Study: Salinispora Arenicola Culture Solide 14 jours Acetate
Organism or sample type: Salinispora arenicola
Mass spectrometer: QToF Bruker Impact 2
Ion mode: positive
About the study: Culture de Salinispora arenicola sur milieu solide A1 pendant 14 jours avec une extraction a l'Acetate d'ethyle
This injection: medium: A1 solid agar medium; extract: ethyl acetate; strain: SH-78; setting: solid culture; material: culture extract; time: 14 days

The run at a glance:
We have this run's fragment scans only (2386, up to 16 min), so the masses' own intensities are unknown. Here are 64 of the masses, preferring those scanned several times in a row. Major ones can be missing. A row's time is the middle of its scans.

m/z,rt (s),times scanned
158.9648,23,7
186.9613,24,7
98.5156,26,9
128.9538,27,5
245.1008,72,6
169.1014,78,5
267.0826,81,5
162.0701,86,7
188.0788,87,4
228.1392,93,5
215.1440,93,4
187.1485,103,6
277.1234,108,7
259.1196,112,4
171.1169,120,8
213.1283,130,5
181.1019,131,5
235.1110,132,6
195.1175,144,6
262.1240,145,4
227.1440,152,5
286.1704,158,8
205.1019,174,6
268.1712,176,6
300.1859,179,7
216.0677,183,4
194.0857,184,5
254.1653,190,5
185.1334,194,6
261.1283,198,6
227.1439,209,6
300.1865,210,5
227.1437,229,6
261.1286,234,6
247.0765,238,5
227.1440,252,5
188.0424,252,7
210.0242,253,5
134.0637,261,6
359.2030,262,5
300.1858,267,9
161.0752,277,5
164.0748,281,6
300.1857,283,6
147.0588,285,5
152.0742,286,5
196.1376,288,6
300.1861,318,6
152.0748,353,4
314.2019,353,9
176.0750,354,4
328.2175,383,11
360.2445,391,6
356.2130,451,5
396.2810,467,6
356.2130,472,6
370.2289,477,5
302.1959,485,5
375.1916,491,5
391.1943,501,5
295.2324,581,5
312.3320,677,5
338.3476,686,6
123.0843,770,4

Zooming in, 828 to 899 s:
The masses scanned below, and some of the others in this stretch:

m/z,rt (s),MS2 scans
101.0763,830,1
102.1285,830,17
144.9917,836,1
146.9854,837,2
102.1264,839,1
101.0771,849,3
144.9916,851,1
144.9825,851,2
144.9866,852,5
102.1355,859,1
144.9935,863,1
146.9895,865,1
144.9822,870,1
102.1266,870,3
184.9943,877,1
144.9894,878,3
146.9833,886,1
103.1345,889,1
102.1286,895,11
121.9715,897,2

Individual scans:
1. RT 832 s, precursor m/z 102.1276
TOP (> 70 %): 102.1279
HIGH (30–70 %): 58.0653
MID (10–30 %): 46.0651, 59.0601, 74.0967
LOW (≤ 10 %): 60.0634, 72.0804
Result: Likely Triethylamine, CCN(CC)CC (C6H15N, [M+H]+). Likely class: Organonitrogen compounds.
Fragment ions: m/z 46.0651 C2H8N+ (C4H8 lost); m/z 58.0653 C3H8N+ (C3H8 lost); m/z 72.0804 C4H10N+ (C2H6 lost); m/z 74.0967 C4H12N+ (C2H4 lost); m/z 102.1279 C6H16N+ (precursor)
Structure candidates for C6H15N [M+H]+, most likely first: Triethylamine, CCN(CC)CC (82%); not listed (18%)

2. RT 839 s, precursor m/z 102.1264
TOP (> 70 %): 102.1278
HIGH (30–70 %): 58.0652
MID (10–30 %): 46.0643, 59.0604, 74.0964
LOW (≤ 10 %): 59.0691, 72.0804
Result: Likely Triethylamine, CCN(CC)CC (C6H15N, [M+H]+). Likely class: Organonitrogen compounds.
Fragment ions: m/z 46.0643 C2H8N+ (C4H8 lost); m/z 58.0652 C3H8N+ (C3H8 lost); m/z 72.0804 C4H10N+ (C2H6 lost); m/z 74.0964 C4H12N+ (C2H4 lost); m/z 102.1278 C6H16N+ (precursor)
Structure candidates for C6H15N [M+H]+, most likely first: Triethylamine, CCN(CC)CC (82%); not listed (18%)

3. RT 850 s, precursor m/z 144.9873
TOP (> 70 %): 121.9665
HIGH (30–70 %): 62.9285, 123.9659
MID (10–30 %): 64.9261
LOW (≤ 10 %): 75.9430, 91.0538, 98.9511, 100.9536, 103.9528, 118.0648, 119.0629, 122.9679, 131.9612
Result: Likely inorganic or metal-containing ion.

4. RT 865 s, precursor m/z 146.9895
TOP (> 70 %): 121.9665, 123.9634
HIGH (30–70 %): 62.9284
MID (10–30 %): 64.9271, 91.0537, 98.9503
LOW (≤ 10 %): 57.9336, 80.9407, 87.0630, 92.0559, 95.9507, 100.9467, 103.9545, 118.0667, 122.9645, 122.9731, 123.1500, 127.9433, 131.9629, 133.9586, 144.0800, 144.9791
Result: Likely inorganic or metal-containing ion.

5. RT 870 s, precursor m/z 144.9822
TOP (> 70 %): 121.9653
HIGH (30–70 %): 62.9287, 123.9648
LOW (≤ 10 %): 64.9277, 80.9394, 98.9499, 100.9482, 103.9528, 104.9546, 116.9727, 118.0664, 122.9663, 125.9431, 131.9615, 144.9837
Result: Likely inorganic or metal-containing ion.

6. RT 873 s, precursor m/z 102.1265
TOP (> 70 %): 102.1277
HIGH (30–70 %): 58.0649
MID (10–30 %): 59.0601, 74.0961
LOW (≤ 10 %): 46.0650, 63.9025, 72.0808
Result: Likely Triethylamine, CCN(CC)CC (C6H15N, [M+H]+). Likely class: Organonitrogen compounds.
Fragment ions: m/z 46.0650 C2H8N+ (C4H8 lost); m/z 58.0649 C3H8N+ (C3H8 lost); m/z 72.0808 C4H10N+ (C2H6 lost); m/z 74.0961 C4H12N+ (C2H4 lost); m/z 102.1277 C6H16N+ (precursor)
Structure candidates for C6H15N [M+H]+, most likely first: Triethylamine, CCN(CC)CC (82%); not listed (18%)

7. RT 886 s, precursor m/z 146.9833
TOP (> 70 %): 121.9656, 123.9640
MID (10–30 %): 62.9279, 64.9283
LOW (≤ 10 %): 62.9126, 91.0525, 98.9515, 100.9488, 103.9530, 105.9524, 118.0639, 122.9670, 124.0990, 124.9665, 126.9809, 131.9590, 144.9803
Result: Likely inorganic or metal-containing ion.

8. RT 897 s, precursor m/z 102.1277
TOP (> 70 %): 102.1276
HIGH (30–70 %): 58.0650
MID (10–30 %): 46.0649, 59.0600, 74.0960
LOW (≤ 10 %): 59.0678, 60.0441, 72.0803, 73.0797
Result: Likely Triethylamine, CCN(CC)CC (C6H15N, [M+H]+). Likely class: Organonitrogen compounds.
Fragment ions: m/z 46.0649 C2H8N+ (C4H8 lost); m/z 58.0650 C3H8N+ (C3H8 lost); m/z 72.0803 C4H10N+ (C2H6 lost); m/z 74.0960 C4H12N+ (C2H4 lost); m/z 102.1276 C6H16N+ (precursor)
Structure candidates for C6H15N [M+H]+, most likely first: Triethylamine, CCN(CC)CC (82%); not listed (18%)

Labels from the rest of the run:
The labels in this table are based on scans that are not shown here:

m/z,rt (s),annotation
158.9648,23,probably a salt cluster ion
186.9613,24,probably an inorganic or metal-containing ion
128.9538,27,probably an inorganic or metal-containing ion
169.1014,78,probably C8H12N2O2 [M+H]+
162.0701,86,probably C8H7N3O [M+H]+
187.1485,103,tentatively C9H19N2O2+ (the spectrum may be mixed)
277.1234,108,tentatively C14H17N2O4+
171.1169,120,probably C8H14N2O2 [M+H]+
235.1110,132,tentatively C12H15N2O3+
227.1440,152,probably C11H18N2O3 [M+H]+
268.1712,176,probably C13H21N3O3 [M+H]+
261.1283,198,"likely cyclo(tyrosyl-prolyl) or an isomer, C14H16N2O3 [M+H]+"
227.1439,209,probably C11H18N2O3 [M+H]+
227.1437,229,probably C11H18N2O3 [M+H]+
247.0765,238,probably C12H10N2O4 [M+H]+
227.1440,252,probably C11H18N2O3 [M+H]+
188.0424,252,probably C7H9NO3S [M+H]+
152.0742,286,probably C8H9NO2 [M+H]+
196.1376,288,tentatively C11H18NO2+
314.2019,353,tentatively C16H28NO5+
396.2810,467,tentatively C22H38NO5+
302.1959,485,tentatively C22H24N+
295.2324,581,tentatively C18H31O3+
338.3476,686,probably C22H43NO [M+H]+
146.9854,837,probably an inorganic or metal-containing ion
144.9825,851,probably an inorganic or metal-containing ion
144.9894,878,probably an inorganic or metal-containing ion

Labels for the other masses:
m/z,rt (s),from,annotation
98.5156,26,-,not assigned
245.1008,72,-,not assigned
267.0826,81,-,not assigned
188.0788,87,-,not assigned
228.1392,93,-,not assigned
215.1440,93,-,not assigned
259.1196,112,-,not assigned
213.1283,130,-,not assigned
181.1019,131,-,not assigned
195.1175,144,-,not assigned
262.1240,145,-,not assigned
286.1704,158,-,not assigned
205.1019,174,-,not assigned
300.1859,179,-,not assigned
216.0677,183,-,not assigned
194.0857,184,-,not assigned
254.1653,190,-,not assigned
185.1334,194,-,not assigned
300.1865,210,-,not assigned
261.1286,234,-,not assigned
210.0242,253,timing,probably [M+Na]+ of the molecule that gives 188.0424 (C7H9NO3S)
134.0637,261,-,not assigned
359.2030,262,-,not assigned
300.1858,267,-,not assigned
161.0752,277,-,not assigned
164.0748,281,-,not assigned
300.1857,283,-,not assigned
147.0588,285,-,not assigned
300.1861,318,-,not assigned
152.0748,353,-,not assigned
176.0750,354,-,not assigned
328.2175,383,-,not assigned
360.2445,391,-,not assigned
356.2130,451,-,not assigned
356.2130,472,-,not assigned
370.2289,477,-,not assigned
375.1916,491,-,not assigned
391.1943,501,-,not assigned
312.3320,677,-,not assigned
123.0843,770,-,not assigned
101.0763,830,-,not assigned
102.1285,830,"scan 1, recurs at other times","likely Triethylamine, C6H15N [M+H]+, usually a lab contaminant (perhaps background, or a peak's tail)"
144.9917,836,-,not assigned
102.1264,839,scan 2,"likely Triethylamine, C6H15N [M+H]+, usually a lab contaminant"
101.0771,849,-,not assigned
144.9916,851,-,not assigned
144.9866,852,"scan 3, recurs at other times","probably an inorganic or metal-containing ion (perhaps background, or a peak's tail)"
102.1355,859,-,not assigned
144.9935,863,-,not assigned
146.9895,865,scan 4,probably an inorganic or metal-containing ion
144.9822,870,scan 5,probably an inorganic or metal-containing ion
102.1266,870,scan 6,"likely Triethylamine, C6H15N [M+H]+, usually a lab contaminant"
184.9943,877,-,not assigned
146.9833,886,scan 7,probably an inorganic or metal-containing ion
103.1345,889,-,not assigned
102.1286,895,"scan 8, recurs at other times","likely Triethylamine, C6H15N [M+H]+, usually a lab contaminant (perhaps background, or a peak's tail)"
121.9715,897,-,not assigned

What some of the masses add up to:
- At 252 s, 2 masses probably come from one molecule, C7H9NO3S: 188.0424 [M+H]+ and 210.0242 [M+Na]+.